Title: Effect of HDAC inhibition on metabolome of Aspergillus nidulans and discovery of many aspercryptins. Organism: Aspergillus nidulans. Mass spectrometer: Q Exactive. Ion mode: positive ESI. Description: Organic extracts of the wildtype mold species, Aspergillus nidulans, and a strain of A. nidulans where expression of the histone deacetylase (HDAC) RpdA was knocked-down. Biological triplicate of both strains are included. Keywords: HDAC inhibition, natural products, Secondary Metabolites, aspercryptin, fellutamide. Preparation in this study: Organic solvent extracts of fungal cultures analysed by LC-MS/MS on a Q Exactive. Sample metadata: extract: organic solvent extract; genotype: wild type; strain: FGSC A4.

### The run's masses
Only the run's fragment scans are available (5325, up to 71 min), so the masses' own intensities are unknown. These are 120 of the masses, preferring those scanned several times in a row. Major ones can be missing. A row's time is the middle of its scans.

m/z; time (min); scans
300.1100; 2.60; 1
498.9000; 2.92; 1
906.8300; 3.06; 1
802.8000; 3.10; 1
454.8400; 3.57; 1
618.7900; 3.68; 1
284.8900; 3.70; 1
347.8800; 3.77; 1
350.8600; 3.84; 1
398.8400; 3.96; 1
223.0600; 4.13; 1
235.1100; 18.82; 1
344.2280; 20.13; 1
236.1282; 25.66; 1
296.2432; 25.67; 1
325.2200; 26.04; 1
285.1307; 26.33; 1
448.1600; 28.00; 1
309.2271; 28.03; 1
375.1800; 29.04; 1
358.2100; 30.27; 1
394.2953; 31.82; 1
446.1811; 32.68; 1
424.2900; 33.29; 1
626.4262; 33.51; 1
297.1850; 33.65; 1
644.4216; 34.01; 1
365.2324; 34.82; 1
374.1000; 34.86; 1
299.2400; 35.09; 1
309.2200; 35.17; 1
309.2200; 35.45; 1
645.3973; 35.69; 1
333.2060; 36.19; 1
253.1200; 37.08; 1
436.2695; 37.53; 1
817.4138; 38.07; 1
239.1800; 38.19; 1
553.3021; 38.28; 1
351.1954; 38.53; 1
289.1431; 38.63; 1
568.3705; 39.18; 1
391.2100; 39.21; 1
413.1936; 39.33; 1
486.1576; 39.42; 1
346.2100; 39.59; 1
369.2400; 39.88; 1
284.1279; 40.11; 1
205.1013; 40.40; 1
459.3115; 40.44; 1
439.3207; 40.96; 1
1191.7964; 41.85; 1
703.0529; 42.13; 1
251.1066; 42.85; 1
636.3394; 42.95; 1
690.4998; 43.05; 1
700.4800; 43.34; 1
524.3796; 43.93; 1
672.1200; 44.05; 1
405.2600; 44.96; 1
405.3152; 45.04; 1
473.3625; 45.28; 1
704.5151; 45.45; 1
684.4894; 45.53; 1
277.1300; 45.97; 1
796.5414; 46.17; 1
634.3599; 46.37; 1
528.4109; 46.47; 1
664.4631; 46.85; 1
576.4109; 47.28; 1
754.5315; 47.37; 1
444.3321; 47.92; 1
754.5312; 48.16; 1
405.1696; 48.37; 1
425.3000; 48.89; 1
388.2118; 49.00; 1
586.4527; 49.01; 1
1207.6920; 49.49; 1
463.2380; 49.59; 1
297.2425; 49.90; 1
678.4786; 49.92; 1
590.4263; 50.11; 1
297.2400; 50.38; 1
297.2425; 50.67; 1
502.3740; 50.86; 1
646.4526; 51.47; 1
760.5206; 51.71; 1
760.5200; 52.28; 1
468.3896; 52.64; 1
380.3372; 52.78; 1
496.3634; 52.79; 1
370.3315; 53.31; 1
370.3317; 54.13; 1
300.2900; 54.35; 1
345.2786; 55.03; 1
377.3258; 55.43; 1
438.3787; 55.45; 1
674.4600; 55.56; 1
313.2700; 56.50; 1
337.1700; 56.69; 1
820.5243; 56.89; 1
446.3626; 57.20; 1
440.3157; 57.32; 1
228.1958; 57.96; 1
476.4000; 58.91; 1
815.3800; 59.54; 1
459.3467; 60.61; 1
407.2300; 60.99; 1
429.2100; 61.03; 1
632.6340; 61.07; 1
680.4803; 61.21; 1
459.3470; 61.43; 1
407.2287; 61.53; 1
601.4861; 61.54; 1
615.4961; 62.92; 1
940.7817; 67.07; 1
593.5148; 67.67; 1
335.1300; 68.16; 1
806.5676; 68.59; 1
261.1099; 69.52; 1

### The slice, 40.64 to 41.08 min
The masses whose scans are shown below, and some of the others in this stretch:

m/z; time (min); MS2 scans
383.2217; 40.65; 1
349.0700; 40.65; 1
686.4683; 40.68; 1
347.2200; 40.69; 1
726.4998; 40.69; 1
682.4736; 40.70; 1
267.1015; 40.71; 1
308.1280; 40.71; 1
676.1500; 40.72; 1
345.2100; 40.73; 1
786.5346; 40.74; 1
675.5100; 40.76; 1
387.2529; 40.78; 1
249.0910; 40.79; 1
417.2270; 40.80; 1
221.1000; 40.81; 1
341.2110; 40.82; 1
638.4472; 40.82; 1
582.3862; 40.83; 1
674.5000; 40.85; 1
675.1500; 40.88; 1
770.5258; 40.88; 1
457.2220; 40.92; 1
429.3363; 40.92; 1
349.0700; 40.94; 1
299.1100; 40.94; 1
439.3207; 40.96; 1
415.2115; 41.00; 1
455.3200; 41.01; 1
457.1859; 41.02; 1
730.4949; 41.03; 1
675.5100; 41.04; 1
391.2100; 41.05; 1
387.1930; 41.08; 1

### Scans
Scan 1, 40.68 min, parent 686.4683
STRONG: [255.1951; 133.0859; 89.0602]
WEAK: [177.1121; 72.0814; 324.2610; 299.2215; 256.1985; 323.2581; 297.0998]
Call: Assigned ions: 177.1121 C8H17O4+, 133.0859 C6H13O3+, 89.0602 C4H9O2+. Likely formula C33H64O13 ([M+NH4]+, ion C33H68NO13+).

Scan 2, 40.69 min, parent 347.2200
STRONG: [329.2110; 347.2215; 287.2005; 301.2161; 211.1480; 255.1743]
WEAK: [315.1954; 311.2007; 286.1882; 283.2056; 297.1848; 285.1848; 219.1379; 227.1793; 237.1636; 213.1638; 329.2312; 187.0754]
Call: Fragments: 329.2110 C21H29O3+, 287.2005 C19H27O2+. Likely formula C21H30O4 ([M+H]+, ion C21H31O4+). Confidence 0.88.

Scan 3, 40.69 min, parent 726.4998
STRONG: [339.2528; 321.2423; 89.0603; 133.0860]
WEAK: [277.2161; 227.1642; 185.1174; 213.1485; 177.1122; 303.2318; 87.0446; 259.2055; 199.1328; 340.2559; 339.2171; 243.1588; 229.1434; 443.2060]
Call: Fragments: 339.2528 C20H35O4+, 321.2423 C20H33O3+, 277.2161 C18H29O2+, 227.1642 C13H23O3+, 133.0860 C6H13O3+, 89.0603 C4H9O2+. Likely formula C36H68O13 ([M+NH4]+, ion C36H72NO13+). Confidence 0.82.

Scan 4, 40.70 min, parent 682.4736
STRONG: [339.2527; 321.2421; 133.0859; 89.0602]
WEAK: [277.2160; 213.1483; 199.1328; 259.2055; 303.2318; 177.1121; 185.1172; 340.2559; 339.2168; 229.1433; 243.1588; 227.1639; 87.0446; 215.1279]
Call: Likely formula C34H64O12 ([M+NH4]+, ion C34H68NO12+). Confidence 0.89.

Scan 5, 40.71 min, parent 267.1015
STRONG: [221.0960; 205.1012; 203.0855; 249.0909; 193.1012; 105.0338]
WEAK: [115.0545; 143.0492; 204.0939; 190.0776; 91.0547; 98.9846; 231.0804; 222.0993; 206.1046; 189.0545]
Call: Fragment formulas: 221.0960 C16H13O+, 205.1012 C16H13+. The ion is C17H15O3+. Confidence 1.00.

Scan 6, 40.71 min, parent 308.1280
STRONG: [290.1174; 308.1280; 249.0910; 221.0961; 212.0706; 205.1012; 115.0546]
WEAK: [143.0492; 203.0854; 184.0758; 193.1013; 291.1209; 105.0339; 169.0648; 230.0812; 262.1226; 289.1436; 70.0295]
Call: Fragment formulas: 290.1174 C19H16NO2+, 249.0910 C17H13O2+, 221.0961 C16H13O+, 212.0706 C13H10NO2+. Likely formula C19H17NO3 ([M+H]+, ion C19H18NO3+). Confidence 0.84.

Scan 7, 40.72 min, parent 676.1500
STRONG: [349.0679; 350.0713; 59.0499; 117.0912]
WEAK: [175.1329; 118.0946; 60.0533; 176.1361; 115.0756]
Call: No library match. No confident formula. Small ions: 117.0912 C6H13O2+, 59.0499 C3H7O+.

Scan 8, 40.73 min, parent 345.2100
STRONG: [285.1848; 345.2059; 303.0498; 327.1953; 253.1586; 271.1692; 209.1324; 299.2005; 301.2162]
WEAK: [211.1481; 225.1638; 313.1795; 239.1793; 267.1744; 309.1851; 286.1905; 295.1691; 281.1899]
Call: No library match. No confident formula.

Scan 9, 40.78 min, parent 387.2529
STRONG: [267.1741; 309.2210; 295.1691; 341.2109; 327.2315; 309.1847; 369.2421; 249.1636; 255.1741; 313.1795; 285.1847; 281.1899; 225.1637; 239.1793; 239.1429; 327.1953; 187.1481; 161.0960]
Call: Best ion formula, uncertain: C24H35O4+. This scan alone may not settle the call. Confidence 0.55.

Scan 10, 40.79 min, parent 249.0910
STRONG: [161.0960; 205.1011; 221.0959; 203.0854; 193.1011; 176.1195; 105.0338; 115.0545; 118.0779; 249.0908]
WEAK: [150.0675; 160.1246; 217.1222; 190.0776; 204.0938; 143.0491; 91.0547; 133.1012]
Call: Fragment formulas: 221.0959 C16H13O+, 205.1011 C16H13+, 203.0854 C16H11+, 193.1011 C15H13+. The ion is C17H13O2+. Confidence 0.99.

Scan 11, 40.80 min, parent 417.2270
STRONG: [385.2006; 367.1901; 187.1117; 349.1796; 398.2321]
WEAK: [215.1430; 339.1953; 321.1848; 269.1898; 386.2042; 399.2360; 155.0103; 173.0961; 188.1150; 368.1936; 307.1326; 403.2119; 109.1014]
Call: The ion is C24H33O6+. Confidence 1.00.

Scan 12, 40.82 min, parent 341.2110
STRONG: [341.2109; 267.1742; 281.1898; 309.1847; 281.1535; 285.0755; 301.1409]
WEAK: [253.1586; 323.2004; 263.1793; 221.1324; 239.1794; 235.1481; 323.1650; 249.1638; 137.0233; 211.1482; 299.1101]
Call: Assigned ions: 323.2004 C22H27O2+, 309.1847 C21H25O2+, 281.1898 C20H25O+, 281.1535 C19H21O2+, 267.1742 C19H23O+, 253.1586 C18H21O+. The ion is C22H29O3+. Confidence 1.00.

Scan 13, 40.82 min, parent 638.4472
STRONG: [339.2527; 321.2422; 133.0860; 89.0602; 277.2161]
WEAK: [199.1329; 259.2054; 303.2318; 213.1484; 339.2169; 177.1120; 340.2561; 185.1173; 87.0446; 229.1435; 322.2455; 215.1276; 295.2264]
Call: Peaks explained: 339.2527 C20H35O4+, 321.2422 C20H33O3+, 133.0860 C6H13O3+, 89.0602 C4H9O2+. Likely formula C32H60O11 ([M+NH4]+, ion C32H64NO11+). Confidence 0.92.

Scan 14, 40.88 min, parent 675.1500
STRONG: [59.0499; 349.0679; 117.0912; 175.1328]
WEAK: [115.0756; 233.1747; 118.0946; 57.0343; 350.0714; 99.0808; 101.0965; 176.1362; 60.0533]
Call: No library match. No confident formula. Small ions: 117.0912 C6H13O2+, 115.0756 C6H11O2+, 59.0499 C3H7O+.

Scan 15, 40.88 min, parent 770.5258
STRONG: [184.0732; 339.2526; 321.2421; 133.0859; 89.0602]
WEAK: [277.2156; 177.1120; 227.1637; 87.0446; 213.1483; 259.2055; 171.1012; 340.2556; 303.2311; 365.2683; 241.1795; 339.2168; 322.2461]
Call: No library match. No confident formula. Small ions: 133.0859 C6H13O3+, 89.0602 C4H9O2+, 87.0446 C4H7O2+. Commonly read as 133.0859 (polyethylene glycol unit), 89.0602 (polyethylene glycol unit), though other structures fit.

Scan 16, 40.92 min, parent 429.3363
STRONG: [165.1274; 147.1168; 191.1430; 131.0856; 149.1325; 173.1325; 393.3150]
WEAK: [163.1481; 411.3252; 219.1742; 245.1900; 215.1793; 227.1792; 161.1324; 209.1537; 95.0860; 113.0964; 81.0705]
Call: Assigned ions: 191.1430 C13H19O+, 165.1274 C11H17O+, 147.1168 C11H15+. The ion is C28H45O3+. Confidence 1.00.

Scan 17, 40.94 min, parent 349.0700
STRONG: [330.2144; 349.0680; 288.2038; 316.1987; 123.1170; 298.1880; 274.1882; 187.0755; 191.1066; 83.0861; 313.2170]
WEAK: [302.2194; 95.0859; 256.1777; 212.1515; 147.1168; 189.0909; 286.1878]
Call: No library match. No confident formula. Small ions: 147.1168 C11H15+, 123.1170 C9H15+, 95.0859 C7H11+, 83.0861 C6H11+.

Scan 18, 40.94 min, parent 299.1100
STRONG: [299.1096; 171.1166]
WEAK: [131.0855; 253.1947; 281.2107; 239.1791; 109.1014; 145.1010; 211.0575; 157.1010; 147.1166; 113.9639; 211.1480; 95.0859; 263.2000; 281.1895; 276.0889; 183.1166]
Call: Best ion formula, uncertain: C12H20NaO7+. The call may need more than this one scan.

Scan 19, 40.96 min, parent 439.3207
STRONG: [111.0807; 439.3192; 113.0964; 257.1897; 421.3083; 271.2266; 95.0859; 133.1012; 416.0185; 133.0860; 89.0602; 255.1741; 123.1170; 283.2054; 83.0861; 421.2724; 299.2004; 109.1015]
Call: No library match. No confident formula. Small ions: 133.1012 C10H13+, 133.0860 C6H13O3+, 113.0964 C7H13O+, 111.0807 C7H11O+, 95.0859 C7H11+. Commonly read as 133.0860 (polyethylene glycol unit), though other structures fit.

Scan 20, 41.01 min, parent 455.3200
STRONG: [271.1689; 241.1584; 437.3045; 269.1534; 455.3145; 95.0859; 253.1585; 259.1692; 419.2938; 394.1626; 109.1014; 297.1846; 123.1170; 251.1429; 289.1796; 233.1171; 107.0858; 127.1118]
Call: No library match. No confident formula. Small ions: 127.1118 C8H15O+, 123.1170 C9H15+, 109.1014 C8H13+, 107.0858 C8H11+, 95.0859 C7H11+.

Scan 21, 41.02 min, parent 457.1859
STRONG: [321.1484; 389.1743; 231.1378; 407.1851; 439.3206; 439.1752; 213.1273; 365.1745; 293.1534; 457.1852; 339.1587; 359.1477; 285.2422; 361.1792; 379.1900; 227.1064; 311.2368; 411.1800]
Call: Assigned product ions: 321.1484 C21H21O3+, 231.1378 C15H19O2+. The ion is C25H29O8+. Confidence 0.98.

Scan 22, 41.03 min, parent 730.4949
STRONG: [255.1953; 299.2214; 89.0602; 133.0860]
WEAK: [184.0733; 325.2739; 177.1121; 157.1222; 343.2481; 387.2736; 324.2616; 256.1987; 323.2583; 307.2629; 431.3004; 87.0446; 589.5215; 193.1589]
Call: Assigned ions: 255.1953 C15H27O3+, 89.0602 C4H9O2+. Best ion formula, uncertain: C35H72NO14+. Confidence 0.51.

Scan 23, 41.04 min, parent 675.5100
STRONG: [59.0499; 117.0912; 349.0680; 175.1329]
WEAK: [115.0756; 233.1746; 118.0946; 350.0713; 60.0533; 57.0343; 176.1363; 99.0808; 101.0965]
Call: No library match. No confident formula. Small ions: 117.0912 C6H13O2+, 115.0756 C6H11O2+, 59.0499 C3H7O+.

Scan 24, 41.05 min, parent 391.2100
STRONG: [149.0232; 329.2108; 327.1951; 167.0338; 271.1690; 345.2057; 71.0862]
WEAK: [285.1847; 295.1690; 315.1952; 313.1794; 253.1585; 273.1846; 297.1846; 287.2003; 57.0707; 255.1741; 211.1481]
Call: Peaks explained: 167.0338 C8H7O4+, 149.0232 C8H5O3+. Likely formula C22H30O6 ([M+H]+, ion C22H31O6+). Confidence 0.97.

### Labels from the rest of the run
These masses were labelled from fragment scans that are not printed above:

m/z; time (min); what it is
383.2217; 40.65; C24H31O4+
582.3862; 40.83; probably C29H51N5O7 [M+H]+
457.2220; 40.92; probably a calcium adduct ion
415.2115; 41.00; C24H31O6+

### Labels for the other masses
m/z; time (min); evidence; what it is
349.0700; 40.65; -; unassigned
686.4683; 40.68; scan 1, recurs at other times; probably C33H64O13 [M+NH4]+ (perhaps background, or a peak's tail)
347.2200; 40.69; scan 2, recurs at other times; probably C21H30O4 [M+H]+ (perhaps background, or a peak's tail)
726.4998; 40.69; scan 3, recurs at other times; probably C36H68O13 [M+NH4]+ (perhaps background, or a peak's tail)
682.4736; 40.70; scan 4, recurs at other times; probably C34H64O12 [M+NH4]+ (perhaps background, or a peak's tail)
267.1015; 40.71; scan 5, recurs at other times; C17H15O3+ (perhaps background, or a peak's tail)
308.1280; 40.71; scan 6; probably C19H17NO3 [M+H]+
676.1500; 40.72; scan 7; unassigned
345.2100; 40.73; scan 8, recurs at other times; unassigned (perhaps background, or a peak's tail)
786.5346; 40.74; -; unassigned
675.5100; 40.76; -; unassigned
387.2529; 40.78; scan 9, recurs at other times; tentatively C24H35O4+ (perhaps background, or a peak's tail)
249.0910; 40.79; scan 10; C17H13O2+
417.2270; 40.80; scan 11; C24H33O6+
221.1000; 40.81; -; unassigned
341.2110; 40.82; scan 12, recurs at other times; C22H29O3+ (perhaps background, or a peak's tail)
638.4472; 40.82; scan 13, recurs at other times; probably C32H60O11 [M+NH4]+ (perhaps background, or a peak's tail)
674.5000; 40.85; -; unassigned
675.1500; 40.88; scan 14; unassigned
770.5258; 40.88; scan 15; unassigned
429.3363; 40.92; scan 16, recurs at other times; C28H45O3+ (perhaps background, or a peak's tail)
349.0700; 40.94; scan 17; unassigned
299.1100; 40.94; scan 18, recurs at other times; tentatively C12H20NaO7+ (perhaps background, or a peak's tail)
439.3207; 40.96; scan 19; unassigned
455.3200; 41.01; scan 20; unassigned
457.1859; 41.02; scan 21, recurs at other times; C25H29O8+ (perhaps background, or a peak's tail)
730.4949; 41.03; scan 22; tentatively C35H72NO14+
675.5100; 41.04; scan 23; unassigned
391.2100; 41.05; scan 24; probably C22H30O6 [M+H]+
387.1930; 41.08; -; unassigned